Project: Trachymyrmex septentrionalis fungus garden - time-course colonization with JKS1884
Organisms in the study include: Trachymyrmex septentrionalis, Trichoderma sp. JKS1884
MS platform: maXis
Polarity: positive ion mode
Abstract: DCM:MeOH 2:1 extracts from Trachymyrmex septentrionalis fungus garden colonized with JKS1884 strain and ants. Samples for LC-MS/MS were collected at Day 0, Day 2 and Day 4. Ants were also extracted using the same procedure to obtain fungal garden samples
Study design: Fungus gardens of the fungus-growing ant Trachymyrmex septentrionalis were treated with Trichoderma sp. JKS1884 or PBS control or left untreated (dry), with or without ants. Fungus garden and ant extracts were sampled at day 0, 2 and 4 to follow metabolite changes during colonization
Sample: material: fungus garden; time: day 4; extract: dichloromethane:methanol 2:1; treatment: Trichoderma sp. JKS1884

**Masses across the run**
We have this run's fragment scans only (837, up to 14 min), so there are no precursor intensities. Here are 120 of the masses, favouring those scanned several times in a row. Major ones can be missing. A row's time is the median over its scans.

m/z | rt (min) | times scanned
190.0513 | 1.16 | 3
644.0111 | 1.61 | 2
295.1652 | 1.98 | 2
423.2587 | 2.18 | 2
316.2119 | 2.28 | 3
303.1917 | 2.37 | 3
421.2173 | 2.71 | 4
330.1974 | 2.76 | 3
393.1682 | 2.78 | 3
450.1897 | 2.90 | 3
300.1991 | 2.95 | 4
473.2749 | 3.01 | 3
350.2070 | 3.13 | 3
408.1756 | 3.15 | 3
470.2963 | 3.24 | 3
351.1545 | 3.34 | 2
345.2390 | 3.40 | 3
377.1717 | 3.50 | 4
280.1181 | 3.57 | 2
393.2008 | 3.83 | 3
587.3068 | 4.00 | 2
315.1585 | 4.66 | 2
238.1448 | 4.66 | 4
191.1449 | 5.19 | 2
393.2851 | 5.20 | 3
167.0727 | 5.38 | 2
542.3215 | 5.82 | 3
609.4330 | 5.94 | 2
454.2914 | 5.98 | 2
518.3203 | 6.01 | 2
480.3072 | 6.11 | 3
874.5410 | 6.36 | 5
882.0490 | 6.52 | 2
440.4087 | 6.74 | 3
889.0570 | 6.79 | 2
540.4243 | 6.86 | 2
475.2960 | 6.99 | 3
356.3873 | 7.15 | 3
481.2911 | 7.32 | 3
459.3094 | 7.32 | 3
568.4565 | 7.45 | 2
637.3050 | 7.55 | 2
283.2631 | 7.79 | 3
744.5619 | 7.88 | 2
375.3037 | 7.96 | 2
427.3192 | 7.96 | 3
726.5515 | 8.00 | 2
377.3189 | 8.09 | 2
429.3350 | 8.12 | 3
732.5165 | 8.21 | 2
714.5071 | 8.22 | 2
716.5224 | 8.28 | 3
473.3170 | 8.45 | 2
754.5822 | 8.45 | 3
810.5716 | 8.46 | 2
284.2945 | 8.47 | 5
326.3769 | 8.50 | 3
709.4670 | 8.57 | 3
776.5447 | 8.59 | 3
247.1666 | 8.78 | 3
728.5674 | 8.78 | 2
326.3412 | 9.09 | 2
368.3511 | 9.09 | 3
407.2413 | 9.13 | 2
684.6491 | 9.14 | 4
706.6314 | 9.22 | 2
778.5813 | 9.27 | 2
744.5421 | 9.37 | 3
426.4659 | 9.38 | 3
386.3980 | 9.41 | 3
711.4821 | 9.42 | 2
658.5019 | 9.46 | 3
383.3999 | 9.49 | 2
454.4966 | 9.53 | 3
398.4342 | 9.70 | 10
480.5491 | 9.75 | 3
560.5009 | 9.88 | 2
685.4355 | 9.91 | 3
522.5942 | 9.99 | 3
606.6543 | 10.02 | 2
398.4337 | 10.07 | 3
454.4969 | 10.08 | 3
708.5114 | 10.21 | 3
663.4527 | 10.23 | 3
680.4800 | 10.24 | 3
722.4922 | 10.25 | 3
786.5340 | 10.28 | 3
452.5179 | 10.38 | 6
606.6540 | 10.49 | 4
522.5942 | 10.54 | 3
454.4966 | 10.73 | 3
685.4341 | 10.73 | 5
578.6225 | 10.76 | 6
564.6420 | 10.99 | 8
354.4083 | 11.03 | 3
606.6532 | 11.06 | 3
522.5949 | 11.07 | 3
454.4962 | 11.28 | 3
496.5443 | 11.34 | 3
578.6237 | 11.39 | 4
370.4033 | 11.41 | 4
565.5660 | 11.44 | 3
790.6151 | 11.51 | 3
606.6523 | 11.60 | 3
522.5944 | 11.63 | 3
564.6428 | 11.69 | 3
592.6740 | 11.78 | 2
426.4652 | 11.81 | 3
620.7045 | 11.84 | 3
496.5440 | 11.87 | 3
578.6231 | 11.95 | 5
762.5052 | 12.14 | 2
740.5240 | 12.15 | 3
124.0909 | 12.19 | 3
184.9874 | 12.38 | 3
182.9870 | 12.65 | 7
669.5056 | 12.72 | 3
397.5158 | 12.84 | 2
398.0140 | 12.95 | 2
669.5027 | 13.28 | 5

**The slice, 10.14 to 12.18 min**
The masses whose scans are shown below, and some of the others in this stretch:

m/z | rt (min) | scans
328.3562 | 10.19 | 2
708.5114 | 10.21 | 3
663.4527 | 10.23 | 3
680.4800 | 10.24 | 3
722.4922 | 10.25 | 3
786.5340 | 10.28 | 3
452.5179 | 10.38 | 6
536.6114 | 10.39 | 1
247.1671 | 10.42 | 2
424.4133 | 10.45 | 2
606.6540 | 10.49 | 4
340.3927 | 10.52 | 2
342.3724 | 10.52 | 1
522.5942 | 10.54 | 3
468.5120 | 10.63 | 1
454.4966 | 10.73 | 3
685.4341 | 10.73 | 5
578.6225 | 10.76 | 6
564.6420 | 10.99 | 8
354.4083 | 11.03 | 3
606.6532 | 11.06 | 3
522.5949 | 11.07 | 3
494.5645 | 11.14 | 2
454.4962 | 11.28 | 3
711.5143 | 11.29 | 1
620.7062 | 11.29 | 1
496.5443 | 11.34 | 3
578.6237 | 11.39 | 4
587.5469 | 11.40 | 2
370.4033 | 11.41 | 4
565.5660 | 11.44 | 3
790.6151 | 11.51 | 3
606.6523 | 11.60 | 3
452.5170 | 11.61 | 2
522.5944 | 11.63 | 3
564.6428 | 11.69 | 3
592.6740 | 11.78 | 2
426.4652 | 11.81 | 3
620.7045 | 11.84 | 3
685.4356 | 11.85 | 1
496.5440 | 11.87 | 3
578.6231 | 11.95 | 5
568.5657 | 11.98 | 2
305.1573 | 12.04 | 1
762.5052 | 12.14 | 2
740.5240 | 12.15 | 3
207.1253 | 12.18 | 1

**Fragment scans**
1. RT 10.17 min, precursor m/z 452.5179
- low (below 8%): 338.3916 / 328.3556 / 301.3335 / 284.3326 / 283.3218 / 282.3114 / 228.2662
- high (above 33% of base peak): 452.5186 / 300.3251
Best ion formula, uncertain: C31H66N+.

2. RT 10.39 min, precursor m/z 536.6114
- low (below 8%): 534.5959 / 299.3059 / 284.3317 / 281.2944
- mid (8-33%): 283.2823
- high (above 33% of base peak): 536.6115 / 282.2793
Best ion formula, uncertain: C37H78N+.

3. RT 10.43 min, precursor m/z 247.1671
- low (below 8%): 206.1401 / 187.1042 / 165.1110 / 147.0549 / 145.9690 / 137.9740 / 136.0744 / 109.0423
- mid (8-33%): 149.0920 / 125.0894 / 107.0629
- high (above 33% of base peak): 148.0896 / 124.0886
Best ion formula, uncertain: C12H19N6+. A better scan would help confirm this.
Peak formulas, by exact mass:
124.0886: C6H10N3+
206.1401: C10H16N5+ (C2H3N lost)

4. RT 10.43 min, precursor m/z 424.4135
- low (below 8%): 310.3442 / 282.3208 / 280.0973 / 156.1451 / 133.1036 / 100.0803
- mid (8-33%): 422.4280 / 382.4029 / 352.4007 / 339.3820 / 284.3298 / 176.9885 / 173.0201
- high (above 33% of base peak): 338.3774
Best ion formula, uncertain: C27H54NO2+. A better scan would help confirm this.

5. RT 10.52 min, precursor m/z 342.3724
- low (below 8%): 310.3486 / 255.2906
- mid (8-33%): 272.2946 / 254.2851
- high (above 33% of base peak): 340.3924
Best ion formula, uncertain: C22H48NO+. The call may need more than this one scan. Some main peaks are unassigned, so the spectrum may be mixed.

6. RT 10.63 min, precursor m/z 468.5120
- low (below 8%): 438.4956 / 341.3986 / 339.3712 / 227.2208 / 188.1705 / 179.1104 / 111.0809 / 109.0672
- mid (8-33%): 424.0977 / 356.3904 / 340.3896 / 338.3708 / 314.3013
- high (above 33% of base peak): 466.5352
Composition C31H66NO+; not identified further. A better scan would help confirm this. Some main peaks are unassigned, so the spectrum may be mixed.

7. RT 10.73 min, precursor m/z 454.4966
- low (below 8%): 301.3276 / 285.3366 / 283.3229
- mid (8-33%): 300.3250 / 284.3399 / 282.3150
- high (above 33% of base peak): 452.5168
Best ion formula, uncertain: C30H64NO+. A better scan would help confirm this.

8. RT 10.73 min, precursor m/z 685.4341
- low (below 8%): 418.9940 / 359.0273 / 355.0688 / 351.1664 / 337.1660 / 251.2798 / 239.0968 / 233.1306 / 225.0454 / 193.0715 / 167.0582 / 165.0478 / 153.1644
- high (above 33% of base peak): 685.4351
Reads as siloxane background ion. A better scan would help confirm this.

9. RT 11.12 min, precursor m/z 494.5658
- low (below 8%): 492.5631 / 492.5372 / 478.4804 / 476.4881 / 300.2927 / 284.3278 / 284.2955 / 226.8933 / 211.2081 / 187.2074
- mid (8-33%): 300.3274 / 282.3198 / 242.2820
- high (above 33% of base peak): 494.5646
Best ion formula, uncertain: C34H72N+.

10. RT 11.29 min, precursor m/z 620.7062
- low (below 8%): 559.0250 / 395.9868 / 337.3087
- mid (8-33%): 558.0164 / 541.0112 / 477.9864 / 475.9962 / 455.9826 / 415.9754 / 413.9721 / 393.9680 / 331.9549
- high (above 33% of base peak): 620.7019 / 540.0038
Reads as inorganic or metal-containing ion.

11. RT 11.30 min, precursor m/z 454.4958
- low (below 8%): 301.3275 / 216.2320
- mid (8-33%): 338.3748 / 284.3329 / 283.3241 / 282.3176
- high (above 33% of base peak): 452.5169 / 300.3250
Best ion formula, uncertain: C30H64NO+. A better scan would help confirm this.

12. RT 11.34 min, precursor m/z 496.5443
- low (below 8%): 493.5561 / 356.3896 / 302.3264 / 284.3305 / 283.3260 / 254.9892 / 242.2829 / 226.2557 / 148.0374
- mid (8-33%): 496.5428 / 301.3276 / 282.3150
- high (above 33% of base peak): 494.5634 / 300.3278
Composition C33H70NO+; not identified further. A better scan would help confirm this.

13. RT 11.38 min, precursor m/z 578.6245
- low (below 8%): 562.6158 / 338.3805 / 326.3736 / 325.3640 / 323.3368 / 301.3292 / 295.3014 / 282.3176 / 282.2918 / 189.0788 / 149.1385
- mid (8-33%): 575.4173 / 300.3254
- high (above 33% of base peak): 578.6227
Best ion formula, uncertain: C39H80NO+. A better scan would help confirm this.

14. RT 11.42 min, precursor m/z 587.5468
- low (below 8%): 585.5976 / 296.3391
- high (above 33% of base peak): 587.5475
Composition C36H72N2NaO2+; not identified further. Another ion of the same compound would help confirm this.

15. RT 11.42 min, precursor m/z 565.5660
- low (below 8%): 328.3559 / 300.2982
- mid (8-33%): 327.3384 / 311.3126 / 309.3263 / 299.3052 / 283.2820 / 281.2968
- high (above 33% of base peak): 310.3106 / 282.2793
Likely N-[2-(hexadecanoylamino)ethyl]octadecanamide, CCCCCCCCCCCCCCCCCC(=O)NCCNC(=O)CCCCCCCCCCCCCCC or a close isomer (C36H72N2O2, [M+H]+).
Peak formulas, by exact mass:
281.2968: C18H37N2+
282.2793: C18H36NO+
299.3052: C18H39N2O+
309.3263: C20H41N2+
310.3106: C20H40NO+
327.3384: C20H43N2O+

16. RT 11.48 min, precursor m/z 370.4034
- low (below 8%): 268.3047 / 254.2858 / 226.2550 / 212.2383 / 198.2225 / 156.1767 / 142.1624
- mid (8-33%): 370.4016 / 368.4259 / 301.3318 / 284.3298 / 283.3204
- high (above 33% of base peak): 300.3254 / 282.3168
Best ion formula, uncertain: C24H52NO+. A better scan would help confirm this.
Peak formulas, by exact mass:
198.2225: C13H28N+
212.2383: C14H30N+
226.2550: C15H32N+
254.2858: C17H36N+
282.3168: C19H40N+ (C5H12O lost)

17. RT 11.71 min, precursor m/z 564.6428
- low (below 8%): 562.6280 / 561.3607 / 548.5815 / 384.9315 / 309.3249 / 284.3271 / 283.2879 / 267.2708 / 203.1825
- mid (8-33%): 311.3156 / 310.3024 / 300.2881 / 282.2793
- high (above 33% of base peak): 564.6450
Best ion formula, uncertain: C39H82N+.

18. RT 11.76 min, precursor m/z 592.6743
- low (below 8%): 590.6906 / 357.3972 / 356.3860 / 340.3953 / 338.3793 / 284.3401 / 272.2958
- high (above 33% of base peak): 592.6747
Best ion formula, uncertain: C41H86N+.

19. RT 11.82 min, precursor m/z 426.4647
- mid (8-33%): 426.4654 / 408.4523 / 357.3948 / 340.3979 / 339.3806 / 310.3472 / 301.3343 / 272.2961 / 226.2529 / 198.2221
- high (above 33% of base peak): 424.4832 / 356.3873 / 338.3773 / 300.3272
Best ion formula, uncertain: C28H60NO+. A better scan would help confirm this.

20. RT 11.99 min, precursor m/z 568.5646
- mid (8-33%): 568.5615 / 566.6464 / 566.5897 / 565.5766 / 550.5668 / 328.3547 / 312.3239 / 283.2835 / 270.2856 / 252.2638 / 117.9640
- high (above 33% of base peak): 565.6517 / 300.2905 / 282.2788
Ion C36H74NO3+, likely [M+H]+ of C36H73NO3; structure open.
Peak formulas, by exact mass:
282.2788: C18H36NO+
300.2905: C18H38NO2+

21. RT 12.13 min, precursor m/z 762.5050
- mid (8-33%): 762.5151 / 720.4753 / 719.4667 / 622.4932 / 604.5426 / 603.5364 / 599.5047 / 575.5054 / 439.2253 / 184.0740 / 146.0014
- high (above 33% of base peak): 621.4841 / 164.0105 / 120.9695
Composition C41H74NNaO8P+; not identified further.
Peak formulas, by exact mass:
120.9695: C2H2O4P+
146.0014: C4H5NO3P+
622.4932: C35H70NNaO4P+
719.4667: C39H69NaO8P+ (C2H5N lost)
720.4753: C39H70NaO8P+•
762.5151: C41H74NNaO8P+ (precursor)

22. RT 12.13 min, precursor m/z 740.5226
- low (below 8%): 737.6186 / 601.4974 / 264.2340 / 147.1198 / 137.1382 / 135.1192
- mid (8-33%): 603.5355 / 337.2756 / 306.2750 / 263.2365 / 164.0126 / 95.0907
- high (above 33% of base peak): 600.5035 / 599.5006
PE 36:4, C41H74NO8P, [M+H]+; phosphatidylethanolamine by its class-specific fragments.
Peak formulas, by exact mass:
164.0126: C4H7NO4P+
264.2340: C17H30NO+
337.2756: C21H37O3+
601.4974: C35H70O5P+
603.5355: C39H71O4+

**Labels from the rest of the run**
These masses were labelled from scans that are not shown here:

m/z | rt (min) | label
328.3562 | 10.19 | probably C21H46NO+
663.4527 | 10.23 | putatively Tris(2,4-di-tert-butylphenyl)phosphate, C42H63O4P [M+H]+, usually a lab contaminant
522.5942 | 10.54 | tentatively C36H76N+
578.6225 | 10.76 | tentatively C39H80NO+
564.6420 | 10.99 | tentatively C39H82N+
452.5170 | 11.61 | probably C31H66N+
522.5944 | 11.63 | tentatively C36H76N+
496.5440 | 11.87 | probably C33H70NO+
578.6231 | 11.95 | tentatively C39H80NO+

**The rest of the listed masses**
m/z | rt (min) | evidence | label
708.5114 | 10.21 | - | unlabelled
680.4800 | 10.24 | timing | probably [M+NH4]+ of the molecule that gives 663.4527 (putatively Tris(2,4-di-tert-butylphenyl)phosphate), usually a lab contaminant
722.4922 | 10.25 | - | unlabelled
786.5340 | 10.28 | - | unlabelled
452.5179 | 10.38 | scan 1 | tentatively C31H66N+
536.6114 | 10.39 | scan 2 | tentatively C37H78N+
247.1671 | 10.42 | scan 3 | tentatively C12H19N6+
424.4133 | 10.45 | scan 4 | tentatively C27H54NO2+
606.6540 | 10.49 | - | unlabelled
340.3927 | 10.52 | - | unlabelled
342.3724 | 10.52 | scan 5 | tentatively C22H48NO+ (the spectrum may be mixed)
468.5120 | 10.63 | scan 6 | probably C31H66NO+ (the spectrum may be mixed)
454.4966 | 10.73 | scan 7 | tentatively C30H64NO+
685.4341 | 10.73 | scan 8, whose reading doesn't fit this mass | unlabelled
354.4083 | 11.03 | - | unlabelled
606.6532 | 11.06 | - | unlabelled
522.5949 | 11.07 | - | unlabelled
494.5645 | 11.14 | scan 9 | tentatively C34H72N+
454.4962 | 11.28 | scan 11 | tentatively C30H64NO+
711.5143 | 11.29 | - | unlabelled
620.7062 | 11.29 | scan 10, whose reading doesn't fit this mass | unlabelled
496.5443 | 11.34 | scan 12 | probably C33H70NO+
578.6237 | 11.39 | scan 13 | tentatively C39H80NO+
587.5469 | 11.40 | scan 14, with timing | probably [M+Na]+ of the molecule that gives 565.5660 (likely N-[2-(hexadecanoylamino)ethyl]octadecanamide or an isomer), usually a lab contaminant
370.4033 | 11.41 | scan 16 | tentatively C24H52NO+
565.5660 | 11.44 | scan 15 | likely N-[2-(hexadecanoylamino)ethyl]octadecanamide or an isomer, C36H72N2O2 [M+H]+, usually a lab contaminant
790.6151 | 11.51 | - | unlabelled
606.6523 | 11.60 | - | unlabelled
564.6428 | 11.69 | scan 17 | tentatively C39H82N+
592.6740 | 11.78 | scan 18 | tentatively C41H86N+
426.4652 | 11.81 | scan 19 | tentatively C28H60NO+
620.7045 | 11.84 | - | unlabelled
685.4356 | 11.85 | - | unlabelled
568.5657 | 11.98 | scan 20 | probably C36H73NO3 [M+H]+
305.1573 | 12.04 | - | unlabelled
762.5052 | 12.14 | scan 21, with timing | probably [M+Na]+ of the molecule that gives 740.5240 (PE 36:4)
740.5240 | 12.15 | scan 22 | PE 36:4, C41H74NO8P [M+H]+
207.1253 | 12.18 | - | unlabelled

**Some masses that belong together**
- At 10.23 min, 2 masses probably come from one molecule, putatively Tris(2,4-di-tert-butylphenyl)phosphate (C42H63O4P), usually a lab contaminant: 663.4527 [M+H]+ and 680.4800 [M+NH4]+.
- At 11.44 min, 2 masses probably come from one molecule, likely N-[2-(hexadecanoylamino)ethyl]octadecanamide or an isomer (C36H72N2O2), usually a lab contaminant: 565.5660 [M+H]+ and 587.5469 [M+Na]+.
- At 12.15 min, 2 masses probably come from one molecule, PE 36:4 (C41H74NO8P): 740.5240 [M+H]+ and 762.5052 [M+Na]+.